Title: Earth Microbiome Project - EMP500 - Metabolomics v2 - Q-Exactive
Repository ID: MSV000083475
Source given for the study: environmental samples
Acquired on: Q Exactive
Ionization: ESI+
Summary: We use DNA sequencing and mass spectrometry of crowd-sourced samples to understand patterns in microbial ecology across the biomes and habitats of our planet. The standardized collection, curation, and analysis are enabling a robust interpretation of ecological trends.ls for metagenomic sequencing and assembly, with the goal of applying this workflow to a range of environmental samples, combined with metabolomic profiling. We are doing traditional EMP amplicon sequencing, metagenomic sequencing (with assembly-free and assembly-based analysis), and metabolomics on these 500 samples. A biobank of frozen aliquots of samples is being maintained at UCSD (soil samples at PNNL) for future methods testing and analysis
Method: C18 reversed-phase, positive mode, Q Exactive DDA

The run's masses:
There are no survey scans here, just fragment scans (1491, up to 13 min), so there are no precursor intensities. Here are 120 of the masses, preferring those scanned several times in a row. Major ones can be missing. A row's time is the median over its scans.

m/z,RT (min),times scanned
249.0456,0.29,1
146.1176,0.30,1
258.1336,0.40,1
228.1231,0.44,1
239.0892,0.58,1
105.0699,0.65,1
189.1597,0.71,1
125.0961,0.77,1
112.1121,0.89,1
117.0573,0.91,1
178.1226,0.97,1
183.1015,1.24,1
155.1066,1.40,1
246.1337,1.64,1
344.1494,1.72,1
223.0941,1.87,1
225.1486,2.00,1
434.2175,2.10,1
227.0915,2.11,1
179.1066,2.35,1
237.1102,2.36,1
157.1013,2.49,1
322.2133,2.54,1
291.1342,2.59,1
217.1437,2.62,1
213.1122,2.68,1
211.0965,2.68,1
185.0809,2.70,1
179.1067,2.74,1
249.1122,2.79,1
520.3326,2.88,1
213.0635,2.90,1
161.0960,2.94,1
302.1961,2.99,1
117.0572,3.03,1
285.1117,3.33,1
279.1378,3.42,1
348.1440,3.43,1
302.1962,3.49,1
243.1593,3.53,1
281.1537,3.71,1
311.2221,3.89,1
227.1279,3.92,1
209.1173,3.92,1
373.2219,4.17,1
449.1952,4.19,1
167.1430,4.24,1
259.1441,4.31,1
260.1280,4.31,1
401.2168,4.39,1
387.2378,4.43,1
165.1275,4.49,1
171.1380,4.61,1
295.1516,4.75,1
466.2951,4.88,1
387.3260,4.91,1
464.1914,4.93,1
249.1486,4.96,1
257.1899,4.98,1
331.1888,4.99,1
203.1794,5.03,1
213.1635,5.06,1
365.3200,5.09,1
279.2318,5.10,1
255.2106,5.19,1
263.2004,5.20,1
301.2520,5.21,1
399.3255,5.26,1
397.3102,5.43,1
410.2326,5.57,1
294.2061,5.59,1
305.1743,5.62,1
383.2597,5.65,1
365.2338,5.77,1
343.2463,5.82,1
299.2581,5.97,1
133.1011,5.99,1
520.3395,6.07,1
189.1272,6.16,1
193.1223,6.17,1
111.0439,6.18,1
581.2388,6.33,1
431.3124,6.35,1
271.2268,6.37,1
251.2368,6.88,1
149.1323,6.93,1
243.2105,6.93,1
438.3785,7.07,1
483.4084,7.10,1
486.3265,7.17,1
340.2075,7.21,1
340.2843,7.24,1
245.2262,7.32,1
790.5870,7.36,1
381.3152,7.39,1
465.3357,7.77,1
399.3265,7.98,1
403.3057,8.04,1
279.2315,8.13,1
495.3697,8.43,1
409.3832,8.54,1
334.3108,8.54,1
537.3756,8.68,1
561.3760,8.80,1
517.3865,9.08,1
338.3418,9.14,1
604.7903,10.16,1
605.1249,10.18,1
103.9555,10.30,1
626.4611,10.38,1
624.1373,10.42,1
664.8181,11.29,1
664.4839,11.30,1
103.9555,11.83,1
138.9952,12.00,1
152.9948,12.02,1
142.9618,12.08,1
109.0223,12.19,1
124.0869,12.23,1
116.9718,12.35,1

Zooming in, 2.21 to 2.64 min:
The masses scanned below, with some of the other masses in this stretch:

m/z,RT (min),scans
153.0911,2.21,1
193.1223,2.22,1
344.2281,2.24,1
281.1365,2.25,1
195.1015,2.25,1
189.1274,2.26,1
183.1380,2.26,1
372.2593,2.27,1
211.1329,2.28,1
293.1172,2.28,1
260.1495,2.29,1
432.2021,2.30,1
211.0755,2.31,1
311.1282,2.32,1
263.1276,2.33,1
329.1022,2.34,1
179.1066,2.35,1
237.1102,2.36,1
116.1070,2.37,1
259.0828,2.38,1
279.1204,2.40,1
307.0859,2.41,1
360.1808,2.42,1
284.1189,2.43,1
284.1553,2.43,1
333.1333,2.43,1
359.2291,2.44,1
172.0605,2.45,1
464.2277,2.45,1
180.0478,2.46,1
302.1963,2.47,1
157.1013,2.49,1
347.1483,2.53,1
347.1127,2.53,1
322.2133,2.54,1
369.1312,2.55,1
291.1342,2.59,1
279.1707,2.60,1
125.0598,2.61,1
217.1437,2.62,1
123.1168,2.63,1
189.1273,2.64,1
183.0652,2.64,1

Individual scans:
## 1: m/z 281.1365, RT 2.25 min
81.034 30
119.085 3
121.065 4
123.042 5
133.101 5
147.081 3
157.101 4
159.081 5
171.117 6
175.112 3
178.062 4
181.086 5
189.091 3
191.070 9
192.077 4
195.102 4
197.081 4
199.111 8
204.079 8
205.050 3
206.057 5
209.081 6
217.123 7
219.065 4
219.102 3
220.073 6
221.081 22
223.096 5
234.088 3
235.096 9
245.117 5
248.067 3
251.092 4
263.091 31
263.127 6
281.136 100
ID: Fragments with one fitting formula: 171.117 C13H15+, 157.101 C12H13+, 133.101 C10H13+, 121.065 C8H9O+, 119.085 C9H11+, 81.034 C5H5O+.

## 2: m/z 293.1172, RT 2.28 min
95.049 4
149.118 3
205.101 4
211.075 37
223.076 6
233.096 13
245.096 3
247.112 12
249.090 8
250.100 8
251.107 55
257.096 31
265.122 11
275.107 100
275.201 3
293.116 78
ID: Ion formula C19H17O3+; adduct and structure open. Confidence 1.00.
Annotated peaks: 211.075: C14H11O2+ (C5H6O lost); 223.076: C15H11O2+ (C4H6O lost); 233.096: C17H13O+ (C2H4O2 lost); 247.112: C18H15O+ (CH2O2 lost); 249.090: C17H13O2+ (C2H4O lost); 251.107: C17H15O2+ (C2H2O lost); 257.096: C19H13O+ (2 H2O lost); 265.122: C18H17O2+ (CO lost); 275.107: C19H15O2+ (H2O lost); 293.116: C19H17O3+ precursor

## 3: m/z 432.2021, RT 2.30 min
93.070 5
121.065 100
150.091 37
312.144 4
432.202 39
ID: Tentative composition C23H30NO7+. Confidence 0.65.
Annotated peaks: 93.070: C7H9+; 121.065: C8H9O+; 150.091: C9H12NO+; 312.144: C15H22NO6+; 432.202: C23H30NO7+ precursor

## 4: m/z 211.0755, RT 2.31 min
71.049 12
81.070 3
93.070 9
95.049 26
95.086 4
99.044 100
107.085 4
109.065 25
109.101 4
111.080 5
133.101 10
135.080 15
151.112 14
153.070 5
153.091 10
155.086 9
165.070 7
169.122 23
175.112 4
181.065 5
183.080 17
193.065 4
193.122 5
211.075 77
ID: Ion formula C14H11O2+; adduct and structure open.

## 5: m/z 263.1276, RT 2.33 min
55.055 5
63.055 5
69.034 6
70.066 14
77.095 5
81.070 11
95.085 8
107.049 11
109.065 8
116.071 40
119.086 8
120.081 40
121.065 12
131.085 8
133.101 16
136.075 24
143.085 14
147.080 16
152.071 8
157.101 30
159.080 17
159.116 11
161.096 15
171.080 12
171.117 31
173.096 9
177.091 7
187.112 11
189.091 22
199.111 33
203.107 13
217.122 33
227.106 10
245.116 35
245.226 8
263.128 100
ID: Precursor loses 2 H2O to 227.106, CH2O2 to 217.122, C2H4O2 to 203.107, CH2O2 + H2O to 199.111. Fragments with one fitting formula: 171.117 C13H15+, 159.116 C12H15+, 157.101 C12H13+, 143.085 C11H11+, 133.101 C10H13+, 131.085 C10H11+, 121.065 C8H9O+, 120.081 C8H10N+, 119.086 C9H11+, 116.071 C5H10NO2+, 109.065 C7H9O+, 107.049 C7H7O+, 95.085 C7H11+, 81.070 C6H9+, 70.066 C4H8N+, 69.034 C4H5O+. Commonly read as 120.081 (phenylalanine immonium), 70.066 (proline immonium), though other structures fit.

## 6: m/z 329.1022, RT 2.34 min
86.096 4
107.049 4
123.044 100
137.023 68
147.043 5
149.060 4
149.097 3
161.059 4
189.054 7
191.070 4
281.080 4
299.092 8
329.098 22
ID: Tentative composition C18H17O6+. Confidence 0.76.
Annotated peaks: 107.049: C7H7O+; 123.044: C7H7O2+; 137.023: C7H5O3+; 147.043: C9H7O2+; 161.059: C10H9O2+; 189.054: C11H9O3+; 191.070: C11H11O3+; 299.092: C17H15O5+ (CH2O lost); 329.098: C18H17O6+ precursor

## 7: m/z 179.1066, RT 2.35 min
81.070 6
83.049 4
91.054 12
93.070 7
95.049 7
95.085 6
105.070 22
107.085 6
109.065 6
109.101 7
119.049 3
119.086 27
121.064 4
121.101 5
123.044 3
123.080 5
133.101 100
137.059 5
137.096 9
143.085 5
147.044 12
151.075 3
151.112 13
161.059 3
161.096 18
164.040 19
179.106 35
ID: Likely formula C11H14O2 ([M+H]+, ion C11H15O2+). Confidence 0.75.
Annotated peaks: 81.070: C6H9+ (C5H6O2 lost); 83.049: C5H7O+ (C6H8O lost); 91.054: C7H7+ (C4H8O2 lost); 93.070: C7H9+ (C4H6O2 lost); 95.049: C6H7O+ (C5H8O lost); 95.085: C7H11+ (C4H4O2 lost); 105.070: C8H9+ (C3H6O2 lost); 107.085: C8H11+ (C3H4O2 lost); 109.065: C7H9O+ (C4H6O lost); 109.101: C8H13+ (C3H2O2 lost); 119.086: C9H11+ (C2H4O2 lost); 121.064: C8H9O+ (C3H6O lost); 123.080: C8H11O+ (C3H4O lost); 133.101: C10H13+ (CH2O2 lost); 137.059: C8H9O2+ (C3H6 lost); 137.096: C9H13O+ (C2H2O lost); 143.085: C11H11+ (2 H2O lost); 151.112: C10H15O+ (CO lost); 161.096: C11H13O+ (H2O lost); 179.106: C11H15O2+ precursor
Possible structures (probability): Loliolide, CC1(C)CC(O)CC2(C)OC(=O)C=C12 as [M+H-H2O]+ (19%); 4a,7-dimethyl-6,8a-dihydro-5H-chromen-2-one, CC1=CC2OC(=O)C=CC2(C)CC1 as [M+H]+ (4%); none of these (77%)

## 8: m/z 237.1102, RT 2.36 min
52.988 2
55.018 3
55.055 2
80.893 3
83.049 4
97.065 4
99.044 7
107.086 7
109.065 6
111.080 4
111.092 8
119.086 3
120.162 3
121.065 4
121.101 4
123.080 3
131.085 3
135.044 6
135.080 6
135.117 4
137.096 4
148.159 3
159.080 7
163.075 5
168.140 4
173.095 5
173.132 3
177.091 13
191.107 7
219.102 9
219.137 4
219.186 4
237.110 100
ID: Precursor loses CH2O2 + H2O to 173.095. Fragments with one fitting formula: 137.096 C9H13O+, 135.117 C10H15+, 135.080 C9H11O+, 131.085 C10H11+, 123.080 C8H11O+, 121.065 C8H9O+, 111.092 C6H11N2+, 111.080 C7H11O+, 109.065 C7H9O+, 107.086 C8H11+, 99.044 C5H7O2+, 97.065 C6H9O+, 83.049 C5H7O+, 55.055 C4H7+, 55.018 C3H3O+.

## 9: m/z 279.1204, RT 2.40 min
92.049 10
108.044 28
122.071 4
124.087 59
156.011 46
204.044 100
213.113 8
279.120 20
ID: Tentative composition C13H20NaO5+. This ion alone may not settle the call. Much of the strong signal is not assigned to this ion.

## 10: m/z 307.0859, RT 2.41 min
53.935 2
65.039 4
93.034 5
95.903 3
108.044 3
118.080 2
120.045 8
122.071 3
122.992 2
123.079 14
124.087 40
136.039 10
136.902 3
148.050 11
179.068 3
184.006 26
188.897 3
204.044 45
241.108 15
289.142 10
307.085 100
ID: Likely Cc1cc(C)nc(NS(=O)(=O)c2ccc(NC=O)cc2)n1 (C13H14N4O3S, [M+H]+). Confidence 0.72.
Annotated peaks: 65.039: C5H5+; 93.034: C6H5O+; 108.044: C6H6NO+; 120.045: C7H6NO+; 122.071: C6H8N3+; 123.079: C6H9N3+•; 124.087: C6H10N3+; 136.039: C7H6NO2+; 148.050: C7H6N3O+; 184.006: C7H6NO3S+; 204.044: C6H10N3O3S+; 241.108: C13H13N4O+ (H2O2S lost); 307.085: C13H15N4O3S+ precursor
Possible structures for C13H14N4O3S [M+H]+ (probability): Cc1cc(C)nc(NS(=O)(=O)c2ccc(NC=O)cc2)n1 (72%); none of these (28%)

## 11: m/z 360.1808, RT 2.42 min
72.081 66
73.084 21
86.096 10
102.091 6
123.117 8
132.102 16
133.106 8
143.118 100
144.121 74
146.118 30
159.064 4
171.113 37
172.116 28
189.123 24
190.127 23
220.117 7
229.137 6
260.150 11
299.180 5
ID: Tentative composition C20H26NO5+. This scan alone may not settle the call. Much of the strong signal is not assigned to this ion.

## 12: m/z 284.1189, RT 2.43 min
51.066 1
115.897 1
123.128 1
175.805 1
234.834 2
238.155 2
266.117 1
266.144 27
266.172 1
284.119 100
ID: Tentative composition C14H19N3NaS+.

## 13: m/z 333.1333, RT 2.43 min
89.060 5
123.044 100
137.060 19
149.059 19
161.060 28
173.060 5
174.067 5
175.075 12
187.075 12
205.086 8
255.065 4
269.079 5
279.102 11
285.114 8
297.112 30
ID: Likely formula C18H20O6 ([M+H]+, ion C18H21O6+). Confidence 0.95.
Annotated peaks: 89.060: C4H9O2+; 123.044: C7H7O2+; 137.060: C8H9O2+; 149.059: C9H9O2+; 161.060: C10H9O2+; 173.060: C11H9O2+; 175.075: C11H11O2+; 187.075: C12H11O2+; 205.086: C12H13O3+; 255.065: C15H11O4+; 279.102: C18H15O3+ (3 H2O lost); 297.112: C18H17O4+ (2 H2O lost)

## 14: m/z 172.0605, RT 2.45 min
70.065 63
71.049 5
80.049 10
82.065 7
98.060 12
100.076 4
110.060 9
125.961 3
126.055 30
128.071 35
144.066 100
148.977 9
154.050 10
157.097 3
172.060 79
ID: Ion formula C7H10NO4+; adduct and structure open. Confidence 0.98.
Annotated peaks: 70.065: C4H8N+; 71.049: C4H7O+; 80.049: C5H6N+ (C2H4O4 lost); 82.065: C5H8N+ (C2H2O4 lost); 98.060: C5H8NO+ (C2H2O3 lost); 100.076: C5H10NO+ (C2O3 lost); 110.060: C6H8NO+ (CH2O3 lost); 126.055: C6H8NO2+ (CH2O2 lost); 128.071: C6H10NO2+ (CO2 lost); 144.066: C6H10NO3+ (CO lost); 154.050: C7H8NO3+ (H2O lost); 172.060: C7H10NO4+ precursor

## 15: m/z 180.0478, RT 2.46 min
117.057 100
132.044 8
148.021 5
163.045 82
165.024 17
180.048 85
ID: Likely formula C9H9NOS ([M+H]+, ion C9H10NOS+). Confidence 0.99. Class: Indoles and derivatives.
Annotated peaks: 117.057: C8H7N+•; 132.044: C8H6NO+ (CH4S lost); 148.021: C8H6NS+ (CH4O lost); 163.045: C9H9NS+•; 165.024: C8H7NOS+•; 180.048: C9H10NOS+ precursor
Possible structures for C9H9NOS [M+H]+ (probability): 3-methylsulfinyl-1H-indole, CS(=O)c1c[nH]c2ccccc12 (20%); none of these (80%)

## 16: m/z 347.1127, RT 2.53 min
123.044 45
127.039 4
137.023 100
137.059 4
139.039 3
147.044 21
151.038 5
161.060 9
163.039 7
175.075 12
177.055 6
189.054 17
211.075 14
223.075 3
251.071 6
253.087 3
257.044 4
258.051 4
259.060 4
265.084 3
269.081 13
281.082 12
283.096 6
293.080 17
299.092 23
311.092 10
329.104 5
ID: Likely formula C18H18O7 ([M+H]+, ion C18H19O7+). Confidence 0.82.
Annotated peaks: 123.044: C7H7O2+; 127.039: C6H7O3+; 137.023: C7H5O3+; 137.059: C8H9O2+; 147.044: C9H7O2+; 151.038: C8H7O3+; 161.060: C10H9O2+; 163.039: C9H7O3+; 175.075: C11H11O2+; 177.055: C10H9O3+; 189.054: C11H9O3+; 211.075: C14H11O2+; 251.071: C16H11O3+; 257.044: C14H9O5+ (C4H10O2 lost); 259.060: C14H11O5+ (C4H8O2 lost); 269.081: C16H13O4+ (C2H6O3 lost); 283.096: C17H15O4+ (CH2O2 + H2O lost); 293.080: C18H13O4+ (3 H2O lost); 299.092: C17H15O5+ (CH4O2 lost); 311.092: C18H15O5+ (2 H2O lost)
Possible structures for C18H18O7 [M+H]+ (probability): O=C(c1ccc(O)c(O)c1)C1COC(c2ccc(O)c(O)c2)C1CO (in silico) (6%); Oc1ccc(C2OCC3C(c4cc(O)c(O)c(O)c4)OCC23)cc1O (4%); none of these (90%)

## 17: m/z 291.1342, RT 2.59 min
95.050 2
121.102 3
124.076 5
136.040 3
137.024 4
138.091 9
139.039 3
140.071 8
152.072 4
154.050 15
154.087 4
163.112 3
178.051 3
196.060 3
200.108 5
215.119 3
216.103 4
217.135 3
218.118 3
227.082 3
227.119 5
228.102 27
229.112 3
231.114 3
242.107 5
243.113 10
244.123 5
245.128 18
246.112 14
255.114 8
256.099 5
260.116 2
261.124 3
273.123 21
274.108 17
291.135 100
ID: Likely formula C15H18N2O4 ([M+H]+, ion C15H19N2O4+). Confidence 0.80.
Annotated peaks: 95.050: C6H7O+; 124.076: C7H10NO+; 136.040: C7H6NO2+; 137.024: C7H5O3+; 138.091: C8H12NO+; 139.039: C7H7O3+; 140.071: C7H10NO2+; 154.050: C7H8NO3+; 154.087: C8H12NO2+; 163.112: C11H15O+; 178.051: C9H8NO3+; 196.060: C9H10NO4+ (C6H9N lost); 215.119: C13H15N2O+ (C2H4O3 lost); 216.103: C13H14NO2+ (C2H5NO2 lost); 218.118: C13H16NO2+ (C2H3NO2 lost); 227.082: C13H11N2O2+; 228.102: C14H14NO2+ (CH5NO2 lost); 243.113: C14H15N2O2+ (CH4O2 lost); 245.128: C14H17N2O2+ (CH2O2 lost); 246.112: C14H16NO3+ (CH3NO lost); 273.123: C15H17N2O3+ (H2O lost); 274.108: C15H16NO4+ (NH3 lost); 291.135: C15H19N2O4+ precursor

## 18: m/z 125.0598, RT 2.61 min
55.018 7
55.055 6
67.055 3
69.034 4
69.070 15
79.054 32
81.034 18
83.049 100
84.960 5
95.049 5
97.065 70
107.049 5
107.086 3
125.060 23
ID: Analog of Benzyl alcohol (OCc1ccccc1); mass difference +15.9949, +O. Ion C7H9O2+, neutral C7H8O2. Likely change: an extra oxygen (hydroxylated or oxidized form).
Annotated peaks: 55.055: C4H7+ (C3H2O2 lost); 67.055: C5H7+ (C2H2O2 lost); 69.034: C4H5O+ (C3H4O lost); 69.070: C5H9+ (C2O2 lost); 79.054: C6H7+ (CH2O2 lost); 81.034: C5H5O+ (C2H4O lost); 83.049: C5H7O+ (C2H2O lost); 95.049: C6H7O+ (CH2O lost); 97.065: C6H9O+ (CO lost); 107.049: C7H7O+ (H2O lost); 125.060: C7H9O2+ precursor

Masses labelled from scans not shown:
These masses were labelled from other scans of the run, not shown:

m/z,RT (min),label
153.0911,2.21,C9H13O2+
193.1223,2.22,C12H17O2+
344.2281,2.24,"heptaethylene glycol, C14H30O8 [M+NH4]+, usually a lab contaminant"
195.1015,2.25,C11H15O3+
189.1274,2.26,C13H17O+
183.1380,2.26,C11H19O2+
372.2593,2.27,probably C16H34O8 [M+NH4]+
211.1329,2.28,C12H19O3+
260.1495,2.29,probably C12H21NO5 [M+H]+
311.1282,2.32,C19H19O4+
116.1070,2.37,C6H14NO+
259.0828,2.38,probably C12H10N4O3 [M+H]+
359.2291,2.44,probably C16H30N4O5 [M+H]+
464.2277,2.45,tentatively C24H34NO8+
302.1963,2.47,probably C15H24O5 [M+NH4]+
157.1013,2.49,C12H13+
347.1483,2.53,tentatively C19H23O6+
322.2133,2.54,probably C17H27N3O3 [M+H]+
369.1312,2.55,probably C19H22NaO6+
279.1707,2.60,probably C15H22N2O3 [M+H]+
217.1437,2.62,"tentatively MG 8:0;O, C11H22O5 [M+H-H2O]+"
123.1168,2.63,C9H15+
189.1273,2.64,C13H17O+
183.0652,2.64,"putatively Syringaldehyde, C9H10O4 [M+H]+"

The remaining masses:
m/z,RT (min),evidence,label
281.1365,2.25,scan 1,unknown
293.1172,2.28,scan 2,C19H17O3+
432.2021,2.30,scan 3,tentatively C23H30NO7+
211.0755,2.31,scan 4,probably C14H11O2+
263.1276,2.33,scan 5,unknown
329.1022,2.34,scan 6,tentatively C18H17O6+
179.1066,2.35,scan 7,probably C11H14O2 [M+H]+
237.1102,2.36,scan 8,unknown
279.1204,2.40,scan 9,tentatively C13H20NaO5+ (the spectrum may be mixed)
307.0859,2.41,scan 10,"likely Cc1cc(C)nc(NS(=O)(=O)c2ccc(NC=O)cc2)n1, C13H14N4O3S [M+H]+"
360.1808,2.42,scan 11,tentatively C20H26NO5+ (the spectrum may be mixed)
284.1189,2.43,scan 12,tentatively C14H19N3NaS+
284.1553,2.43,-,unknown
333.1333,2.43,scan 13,probably C18H20O6 [M+H]+
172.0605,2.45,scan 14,C7H10NO4+
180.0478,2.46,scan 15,probably C9H9NOS [M+H]+
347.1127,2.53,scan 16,probably C18H18O7 [M+H]+
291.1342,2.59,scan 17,probably C15H18N2O4 [M+H]+
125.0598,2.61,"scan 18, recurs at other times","C7H9O2+ (perhaps background, or a peak's tail)"